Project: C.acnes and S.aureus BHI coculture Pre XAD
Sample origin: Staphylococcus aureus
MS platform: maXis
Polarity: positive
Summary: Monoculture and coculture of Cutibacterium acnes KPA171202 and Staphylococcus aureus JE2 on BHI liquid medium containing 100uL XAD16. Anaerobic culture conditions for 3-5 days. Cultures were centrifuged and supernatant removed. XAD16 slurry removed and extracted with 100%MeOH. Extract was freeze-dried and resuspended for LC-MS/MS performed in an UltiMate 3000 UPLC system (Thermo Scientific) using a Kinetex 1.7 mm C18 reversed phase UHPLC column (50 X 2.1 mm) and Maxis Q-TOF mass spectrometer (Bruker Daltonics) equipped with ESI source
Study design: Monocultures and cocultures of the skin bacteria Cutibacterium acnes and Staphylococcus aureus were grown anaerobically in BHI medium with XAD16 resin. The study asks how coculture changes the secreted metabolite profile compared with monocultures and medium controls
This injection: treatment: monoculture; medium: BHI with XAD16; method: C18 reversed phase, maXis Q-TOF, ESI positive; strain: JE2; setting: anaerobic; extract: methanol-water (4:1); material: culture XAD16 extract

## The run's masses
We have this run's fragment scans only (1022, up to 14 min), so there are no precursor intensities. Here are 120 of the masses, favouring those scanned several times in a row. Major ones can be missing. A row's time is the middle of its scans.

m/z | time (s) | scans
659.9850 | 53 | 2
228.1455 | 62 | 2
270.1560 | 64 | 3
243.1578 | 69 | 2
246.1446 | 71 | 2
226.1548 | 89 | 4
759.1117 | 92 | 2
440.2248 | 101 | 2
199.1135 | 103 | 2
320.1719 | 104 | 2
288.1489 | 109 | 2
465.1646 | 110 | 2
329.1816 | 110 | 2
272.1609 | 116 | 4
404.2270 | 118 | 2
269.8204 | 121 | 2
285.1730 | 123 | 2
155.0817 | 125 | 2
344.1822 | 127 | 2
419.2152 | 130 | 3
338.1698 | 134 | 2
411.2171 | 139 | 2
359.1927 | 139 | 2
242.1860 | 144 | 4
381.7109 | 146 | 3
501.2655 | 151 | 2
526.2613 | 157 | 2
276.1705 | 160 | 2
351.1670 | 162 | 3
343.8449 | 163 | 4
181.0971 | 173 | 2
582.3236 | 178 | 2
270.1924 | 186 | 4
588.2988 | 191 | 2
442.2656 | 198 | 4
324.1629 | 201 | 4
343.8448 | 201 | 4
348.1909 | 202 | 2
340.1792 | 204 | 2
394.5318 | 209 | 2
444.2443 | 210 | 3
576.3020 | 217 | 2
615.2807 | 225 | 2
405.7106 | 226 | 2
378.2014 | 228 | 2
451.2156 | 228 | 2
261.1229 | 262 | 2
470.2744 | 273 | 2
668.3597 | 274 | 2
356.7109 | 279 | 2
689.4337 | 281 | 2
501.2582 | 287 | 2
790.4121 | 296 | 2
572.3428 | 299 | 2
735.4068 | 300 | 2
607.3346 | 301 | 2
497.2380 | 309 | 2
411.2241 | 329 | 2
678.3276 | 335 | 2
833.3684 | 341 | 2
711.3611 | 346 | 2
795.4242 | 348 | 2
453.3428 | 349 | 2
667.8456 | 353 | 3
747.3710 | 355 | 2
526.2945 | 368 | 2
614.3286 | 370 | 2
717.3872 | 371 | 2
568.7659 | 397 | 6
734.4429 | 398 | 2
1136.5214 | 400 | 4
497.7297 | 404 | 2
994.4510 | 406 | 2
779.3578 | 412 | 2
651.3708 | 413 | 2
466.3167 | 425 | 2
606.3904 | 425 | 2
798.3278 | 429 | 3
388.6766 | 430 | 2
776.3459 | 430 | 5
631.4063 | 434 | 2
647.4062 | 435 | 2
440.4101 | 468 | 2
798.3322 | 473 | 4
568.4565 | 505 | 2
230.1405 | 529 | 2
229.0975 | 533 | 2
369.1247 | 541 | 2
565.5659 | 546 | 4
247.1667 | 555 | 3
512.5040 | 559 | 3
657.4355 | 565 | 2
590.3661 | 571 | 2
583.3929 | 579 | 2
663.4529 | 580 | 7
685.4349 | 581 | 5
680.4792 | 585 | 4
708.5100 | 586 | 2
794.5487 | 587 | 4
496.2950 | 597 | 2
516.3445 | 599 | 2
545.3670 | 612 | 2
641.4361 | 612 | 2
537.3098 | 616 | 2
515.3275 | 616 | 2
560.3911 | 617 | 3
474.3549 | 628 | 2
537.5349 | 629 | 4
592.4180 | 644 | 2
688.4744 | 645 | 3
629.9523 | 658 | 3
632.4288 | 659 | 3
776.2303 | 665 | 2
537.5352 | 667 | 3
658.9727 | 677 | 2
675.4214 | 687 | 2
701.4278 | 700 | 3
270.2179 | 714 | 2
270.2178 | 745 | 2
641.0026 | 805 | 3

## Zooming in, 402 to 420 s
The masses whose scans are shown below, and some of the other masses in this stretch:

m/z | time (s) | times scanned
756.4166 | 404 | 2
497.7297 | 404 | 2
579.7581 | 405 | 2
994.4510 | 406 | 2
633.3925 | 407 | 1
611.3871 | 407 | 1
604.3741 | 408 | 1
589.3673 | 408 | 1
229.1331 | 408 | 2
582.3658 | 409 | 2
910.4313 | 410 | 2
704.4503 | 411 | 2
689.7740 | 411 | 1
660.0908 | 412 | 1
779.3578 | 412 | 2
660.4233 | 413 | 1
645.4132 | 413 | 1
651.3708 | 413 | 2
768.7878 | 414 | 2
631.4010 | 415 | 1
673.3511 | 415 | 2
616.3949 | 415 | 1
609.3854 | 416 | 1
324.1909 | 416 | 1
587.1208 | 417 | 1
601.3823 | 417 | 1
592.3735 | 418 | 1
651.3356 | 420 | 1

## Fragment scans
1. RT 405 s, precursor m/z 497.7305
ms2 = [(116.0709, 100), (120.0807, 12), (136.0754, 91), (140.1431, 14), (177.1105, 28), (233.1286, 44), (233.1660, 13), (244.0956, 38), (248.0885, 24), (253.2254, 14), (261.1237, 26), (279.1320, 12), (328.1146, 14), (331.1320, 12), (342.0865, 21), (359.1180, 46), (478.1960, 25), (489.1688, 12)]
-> By mass alone: 140.1431 C9H18N+, 120.0807 C8H10N+, 116.0709 C5H10NO2+. No formula scored well. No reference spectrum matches.

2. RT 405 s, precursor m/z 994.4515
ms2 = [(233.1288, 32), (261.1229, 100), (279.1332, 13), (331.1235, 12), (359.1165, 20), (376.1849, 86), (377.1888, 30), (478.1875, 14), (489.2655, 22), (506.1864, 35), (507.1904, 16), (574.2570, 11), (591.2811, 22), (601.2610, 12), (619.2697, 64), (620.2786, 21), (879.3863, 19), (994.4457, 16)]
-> Ion formula probably C47H64N9O15+. Confidence 0.61.
Assigned peaks: 994.4457: C47H64N9O15+ precursor; 879.3863: C42H55N8O13+ loss of C5H9NO2; 376.1849: C15H22N9O3+; 359.1165: C8H19N6O10+; 279.1332: C14H19N2O4+; 261.1229: C14H17N2O3+; 233.1288: C13H17N2O2+

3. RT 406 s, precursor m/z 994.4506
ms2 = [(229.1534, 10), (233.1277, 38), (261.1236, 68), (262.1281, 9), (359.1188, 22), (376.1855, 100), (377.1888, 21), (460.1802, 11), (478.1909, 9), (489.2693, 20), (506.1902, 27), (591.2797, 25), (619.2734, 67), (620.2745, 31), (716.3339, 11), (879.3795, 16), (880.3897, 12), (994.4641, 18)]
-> Ion formula probably C47H64N9O15+. Confidence 0.61.
Assigned peaks: 994.4641: C47H64N9O15+ precursor; 879.3795: C43H55N6O14+ loss of C4H9N3O; 261.1236: C14H17N2O3+

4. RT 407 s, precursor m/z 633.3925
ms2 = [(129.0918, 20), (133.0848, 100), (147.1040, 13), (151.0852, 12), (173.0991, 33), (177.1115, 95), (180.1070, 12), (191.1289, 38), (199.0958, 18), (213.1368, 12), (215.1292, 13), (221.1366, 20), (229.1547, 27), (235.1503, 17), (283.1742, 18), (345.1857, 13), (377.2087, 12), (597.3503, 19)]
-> By mass alone: 129.0918 C7H13O2+. No formula scored well. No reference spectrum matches.

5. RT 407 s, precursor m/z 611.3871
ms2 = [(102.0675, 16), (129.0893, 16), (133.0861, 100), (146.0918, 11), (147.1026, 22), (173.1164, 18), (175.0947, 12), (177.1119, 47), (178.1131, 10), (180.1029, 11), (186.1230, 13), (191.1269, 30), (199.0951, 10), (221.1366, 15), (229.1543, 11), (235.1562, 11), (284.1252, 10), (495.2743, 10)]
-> By mass alone: 146.0918 C5H12N3O2+, 133.0861 C6H13O3+. Often a marker: 133.0861 (polyethylene glycol unit); isomers are possible. No formula scored well. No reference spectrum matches.

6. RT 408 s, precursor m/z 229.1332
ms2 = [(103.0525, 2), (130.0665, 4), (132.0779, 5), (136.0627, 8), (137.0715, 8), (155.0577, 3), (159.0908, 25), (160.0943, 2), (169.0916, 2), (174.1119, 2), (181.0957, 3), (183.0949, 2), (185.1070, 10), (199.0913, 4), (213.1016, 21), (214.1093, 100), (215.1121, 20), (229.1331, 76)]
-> Ion C14H17N2O+, likely [M+H]+ of C14H16N2O; structure open. The call may need more than this one scan. Confidence 0.70.
Chance of each structure for C14H16N2O [M+H]+: Aureusimine B, CC(C)c1ncc(Cc2ccccc2)[nH]c1=O (0.50); none of these (0.50)
Assigned peaks: 229.1331: C14H17N2O+ precursor; 214.1093: C13H14N2O+•; 213.1016: C13H13N2O+ loss of CH4; 185.1070: C12H13N2+ loss of C2H4O; 137.0715: C7H9N2O+ loss of C7H8

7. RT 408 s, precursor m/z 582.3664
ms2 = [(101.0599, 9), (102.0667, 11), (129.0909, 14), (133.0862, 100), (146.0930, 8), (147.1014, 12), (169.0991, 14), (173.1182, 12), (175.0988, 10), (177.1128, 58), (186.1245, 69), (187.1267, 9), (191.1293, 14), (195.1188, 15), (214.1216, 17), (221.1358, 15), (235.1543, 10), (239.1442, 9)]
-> By mass alone: 133.0862 C6H13O3+, 101.0599 C5H9O2+. Often a marker: 133.0862 (polyethylene glycol unit); isomers are possible. No formula scored well. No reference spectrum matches.

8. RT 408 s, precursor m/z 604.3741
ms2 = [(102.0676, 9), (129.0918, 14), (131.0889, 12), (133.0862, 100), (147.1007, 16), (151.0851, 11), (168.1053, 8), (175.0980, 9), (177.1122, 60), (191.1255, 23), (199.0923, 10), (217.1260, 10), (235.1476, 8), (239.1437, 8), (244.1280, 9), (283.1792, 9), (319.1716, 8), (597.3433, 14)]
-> By mass alone: 133.0862 C6H13O3+, 129.0918 C7H13O2+. Often a marker: 133.0862 (polyethylene glycol unit); isomers are possible. No formula scored well. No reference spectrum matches.

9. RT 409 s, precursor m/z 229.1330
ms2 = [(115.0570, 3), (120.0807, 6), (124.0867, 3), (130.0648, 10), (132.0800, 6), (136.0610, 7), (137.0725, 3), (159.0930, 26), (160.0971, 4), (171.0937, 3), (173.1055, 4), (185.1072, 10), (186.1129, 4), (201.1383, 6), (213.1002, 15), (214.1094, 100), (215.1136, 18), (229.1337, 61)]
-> Ion C14H17N2O+, likely [M+H]+ of C14H16N2O; structure open. The call may need more than this one scan. Confidence 0.70.
Chance of each structure for C14H16N2O [M+H]+: Aureusimine B, CC(C)c1ncc(Cc2ccccc2)[nH]c1=O (0.50); none of these (0.50)
Assigned peaks: 229.1337: C14H17N2O+ precursor; 214.1094: C13H14N2O+•; 201.1383: C13H17N2+ loss of CO; 185.1072: C12H13N2+ loss of C2H4O; 132.0800: C9H10N+ loss of C5H7NO; 130.0648: C9H8N+ loss of C5H9NO; 120.0807: C8H10N+ loss of C6H7NO

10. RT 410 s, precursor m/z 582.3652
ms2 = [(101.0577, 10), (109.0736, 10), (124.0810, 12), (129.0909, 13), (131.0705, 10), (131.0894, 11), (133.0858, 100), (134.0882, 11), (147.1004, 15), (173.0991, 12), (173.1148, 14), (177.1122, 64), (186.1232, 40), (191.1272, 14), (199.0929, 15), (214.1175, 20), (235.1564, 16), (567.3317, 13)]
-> Ion formula probably C31H52NO9+. This scan alone may not settle the call. Confidence 0.73.
Assigned peaks: 235.1564: C14H21NO2+•; 191.1272: C9H19O4+; 131.0705: C6H11O3+; 129.0909: C7H13O2+

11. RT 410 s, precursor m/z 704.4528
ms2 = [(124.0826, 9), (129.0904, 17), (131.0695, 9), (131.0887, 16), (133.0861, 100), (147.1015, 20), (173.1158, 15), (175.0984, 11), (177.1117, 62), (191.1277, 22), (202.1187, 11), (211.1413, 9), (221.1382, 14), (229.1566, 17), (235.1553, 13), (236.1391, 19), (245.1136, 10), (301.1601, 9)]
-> By mass alone: 147.1015 C7H15O3+, 133.0861 C6H13O3+. Often a marker: 133.0861 (polyethylene glycol unit); isomers are possible. No formula scored well. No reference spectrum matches.

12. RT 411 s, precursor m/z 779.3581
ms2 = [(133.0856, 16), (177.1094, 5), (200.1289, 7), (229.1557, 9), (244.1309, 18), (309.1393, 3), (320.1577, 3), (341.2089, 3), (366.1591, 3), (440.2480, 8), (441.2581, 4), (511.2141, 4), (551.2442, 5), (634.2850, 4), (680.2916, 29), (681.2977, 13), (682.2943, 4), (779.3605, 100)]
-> Ion formula probably C37H52N6NaO11+. This ion alone may not settle the call. Confidence 0.77.
Assigned peaks: 779.3605: C37H52N6NaO11+ precursor; 244.1309: C13H19NNaO2+; 200.1289: C10H18NO3+

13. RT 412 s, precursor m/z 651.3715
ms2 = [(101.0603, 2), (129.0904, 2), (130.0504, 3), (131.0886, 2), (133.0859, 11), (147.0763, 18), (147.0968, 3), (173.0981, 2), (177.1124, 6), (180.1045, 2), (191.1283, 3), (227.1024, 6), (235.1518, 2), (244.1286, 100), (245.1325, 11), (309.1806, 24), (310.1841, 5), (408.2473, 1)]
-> Ion formula probably C31H51N6O9+. This ion alone may not settle the call. Confidence 0.74.
Assigned peaks: 309.1806: C16H25N2O4+; 244.1286: C10H18N3O4+; 227.1024: C10H15N2O4+; 147.0763: C5H11N2O3+

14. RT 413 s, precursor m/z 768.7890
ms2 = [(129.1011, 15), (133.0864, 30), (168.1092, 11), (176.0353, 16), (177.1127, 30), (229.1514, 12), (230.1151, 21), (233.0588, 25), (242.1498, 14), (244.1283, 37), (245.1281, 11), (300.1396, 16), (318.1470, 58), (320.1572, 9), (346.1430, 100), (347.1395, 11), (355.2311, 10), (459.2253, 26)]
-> By mass alone: 133.0864 C6H13O3+. Often a marker: 133.0864 (polyethylene glycol unit); isomers are possible. No formula scored well. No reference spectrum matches.

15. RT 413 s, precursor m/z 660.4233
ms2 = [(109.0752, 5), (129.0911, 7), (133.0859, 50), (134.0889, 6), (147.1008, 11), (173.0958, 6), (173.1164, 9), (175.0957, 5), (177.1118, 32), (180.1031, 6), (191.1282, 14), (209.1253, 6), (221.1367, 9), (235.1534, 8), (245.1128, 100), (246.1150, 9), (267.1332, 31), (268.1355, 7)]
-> By mass alone: 133.0859 C6H13O3+, 129.0911 C7H13O2+. Often a marker: 133.0859 (polyethylene glycol unit); isomers are possible. No formula scored well. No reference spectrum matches.

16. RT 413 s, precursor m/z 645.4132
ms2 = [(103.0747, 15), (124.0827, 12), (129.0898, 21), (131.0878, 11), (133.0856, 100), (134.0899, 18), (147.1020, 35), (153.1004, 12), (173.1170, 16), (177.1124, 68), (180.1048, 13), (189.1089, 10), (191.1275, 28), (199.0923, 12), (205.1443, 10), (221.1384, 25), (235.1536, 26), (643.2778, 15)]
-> By mass alone: 147.1020 C7H15O3+. No formula scored well. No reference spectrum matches.

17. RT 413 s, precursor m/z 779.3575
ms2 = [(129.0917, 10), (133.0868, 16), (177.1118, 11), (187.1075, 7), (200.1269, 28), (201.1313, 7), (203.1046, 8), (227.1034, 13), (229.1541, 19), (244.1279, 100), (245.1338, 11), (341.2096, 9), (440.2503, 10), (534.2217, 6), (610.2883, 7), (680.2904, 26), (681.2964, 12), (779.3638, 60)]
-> Ion formula probably C37H52N6NaO11+. This ion alone may not settle the call. Confidence 0.73.
Assigned peaks: 779.3638: C37H52N6NaO11+ precursor; 229.1541: C11H21N2O3+; 187.1075: C8H15N2O3+; 129.0917: C7H13O2+

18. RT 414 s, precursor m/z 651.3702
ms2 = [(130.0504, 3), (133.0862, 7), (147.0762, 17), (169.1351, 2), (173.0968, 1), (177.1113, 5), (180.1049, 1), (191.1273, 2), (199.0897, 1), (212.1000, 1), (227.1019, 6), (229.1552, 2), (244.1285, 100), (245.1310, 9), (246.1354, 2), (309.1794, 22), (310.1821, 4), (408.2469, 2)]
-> Composition C31H51N6O9+; not identified further. Confidence 0.95.
Assigned peaks: 244.1285: C10H18N3O4+; 227.1019: C10H15N2O4+; 147.0762: C5H11N2O3+

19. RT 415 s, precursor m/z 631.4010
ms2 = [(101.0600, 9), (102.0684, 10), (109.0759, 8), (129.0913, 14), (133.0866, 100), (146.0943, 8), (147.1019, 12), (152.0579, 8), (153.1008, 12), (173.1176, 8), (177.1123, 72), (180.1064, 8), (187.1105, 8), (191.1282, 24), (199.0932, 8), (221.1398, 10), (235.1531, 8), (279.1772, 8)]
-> By mass alone: 173.1176 C9H17O3+, 147.1019 C7H15O3+, 133.0866 C6H13O3+, 129.0913 C7H13O2+, 109.0759 C6H9N2+, 101.0600 C5H9O2+. Often a marker: 133.0866 (polyethylene glycol unit); isomers are possible. Candidate ion formulas, none certain: C29H55N6O9+ 0.14. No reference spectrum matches.

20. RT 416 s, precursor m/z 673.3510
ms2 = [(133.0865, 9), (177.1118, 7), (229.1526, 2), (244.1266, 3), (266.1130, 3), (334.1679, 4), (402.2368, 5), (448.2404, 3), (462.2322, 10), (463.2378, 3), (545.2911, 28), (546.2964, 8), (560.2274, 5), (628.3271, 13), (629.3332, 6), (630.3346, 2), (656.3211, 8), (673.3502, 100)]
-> Ion C31H50N6NaO9+, likely [M+Na]+ of C31H50N6O9; structure open. Confidence 0.75.
Assigned peaks: 673.3502: C31H50N6NaO9+ precursor; 462.2322: C20H33N5NaO6+; 266.1130: C12H16N3O4+; 244.1266: C8H19N3NaO4+; 229.1526: C9H22N2NaO3+

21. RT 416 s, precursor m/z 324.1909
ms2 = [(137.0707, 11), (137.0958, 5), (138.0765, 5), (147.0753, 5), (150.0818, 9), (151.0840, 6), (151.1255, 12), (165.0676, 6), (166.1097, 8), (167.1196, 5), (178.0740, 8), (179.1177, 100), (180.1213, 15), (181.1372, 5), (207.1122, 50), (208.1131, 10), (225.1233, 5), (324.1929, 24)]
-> Ion C16H26N3O4+, likely [M+H]+ of C16H25N3O4; structure open. Confidence 0.95.
Assigned peaks: 324.1929: C16H26N3O4+ precursor; 225.1233: C11H17N2O3+ loss of C5H9NO; 207.1122: C11H15N2O2+ loss of C5H11NO2; 179.1177: C10H15N2O+ loss of C6H11NO3; 137.0958: C9H13O+ loss of C7H13N3O3; 137.0707: C7H9N2O+ loss of C9H17NO3

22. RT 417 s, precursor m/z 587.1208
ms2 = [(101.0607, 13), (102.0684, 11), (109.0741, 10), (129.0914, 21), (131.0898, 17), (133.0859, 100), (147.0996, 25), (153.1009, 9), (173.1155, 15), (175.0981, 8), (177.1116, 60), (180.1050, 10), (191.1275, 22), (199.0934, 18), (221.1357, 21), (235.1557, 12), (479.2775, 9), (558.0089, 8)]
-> By mass alone: 133.0859 C6H13O3+, 129.0914 C7H13O2+. Often a marker: 133.0859 (polyethylene glycol unit); isomers are possible. No formula scored well. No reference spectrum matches.

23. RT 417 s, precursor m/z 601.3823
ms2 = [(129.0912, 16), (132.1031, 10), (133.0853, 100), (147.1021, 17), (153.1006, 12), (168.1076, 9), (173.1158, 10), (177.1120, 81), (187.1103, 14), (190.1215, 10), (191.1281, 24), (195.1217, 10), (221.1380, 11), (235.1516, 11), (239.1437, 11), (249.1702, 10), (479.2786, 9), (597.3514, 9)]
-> By mass alone: 147.1021 C7H15O3+, 129.0912 C7H13O2+. No formula scored well. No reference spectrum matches.

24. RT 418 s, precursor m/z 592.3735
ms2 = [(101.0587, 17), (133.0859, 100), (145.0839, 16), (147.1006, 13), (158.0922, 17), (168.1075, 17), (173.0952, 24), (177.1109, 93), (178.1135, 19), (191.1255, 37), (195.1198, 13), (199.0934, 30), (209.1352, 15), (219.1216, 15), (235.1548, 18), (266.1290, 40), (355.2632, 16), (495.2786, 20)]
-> By mass alone: 158.0922 C6H12N3O2+, 133.0859 C6H13O3+. Often a marker: 133.0859 (polyethylene glycol unit); isomers are possible. No formula scored well. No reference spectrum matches.

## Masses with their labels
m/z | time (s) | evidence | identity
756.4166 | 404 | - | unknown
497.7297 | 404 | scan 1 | unknown
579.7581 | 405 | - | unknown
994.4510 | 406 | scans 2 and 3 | tentatively C47H64N9O15+
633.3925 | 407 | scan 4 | unknown
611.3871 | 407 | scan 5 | unknown
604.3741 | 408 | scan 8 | unknown
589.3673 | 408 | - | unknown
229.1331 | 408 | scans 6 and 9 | probably C14H16N2O [M+H]+
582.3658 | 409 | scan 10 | tentatively C31H52NO9+
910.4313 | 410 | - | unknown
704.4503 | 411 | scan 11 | unknown
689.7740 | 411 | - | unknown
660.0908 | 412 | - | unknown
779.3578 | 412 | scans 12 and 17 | tentatively C37H52N6NaO11+
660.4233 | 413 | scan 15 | unknown
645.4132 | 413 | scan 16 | unknown
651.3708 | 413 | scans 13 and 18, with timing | probably [M+H]+ of the molecule that gives 673.3511 (C31H50N6O9)
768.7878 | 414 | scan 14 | unknown
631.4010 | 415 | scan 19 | unknown
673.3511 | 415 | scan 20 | probably C31H50N6O9 [M+Na]+
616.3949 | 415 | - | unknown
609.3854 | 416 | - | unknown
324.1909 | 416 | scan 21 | probably C16H25N3O4 [M+H]+
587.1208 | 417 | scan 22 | unknown
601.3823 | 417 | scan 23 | unknown
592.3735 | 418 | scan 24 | unknown
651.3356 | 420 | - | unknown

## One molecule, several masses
- At 415 s, 2 masses probably come from one molecule, C31H50N6O9: 673.3511 [M+Na]+ and 651.3708 [M+H]+.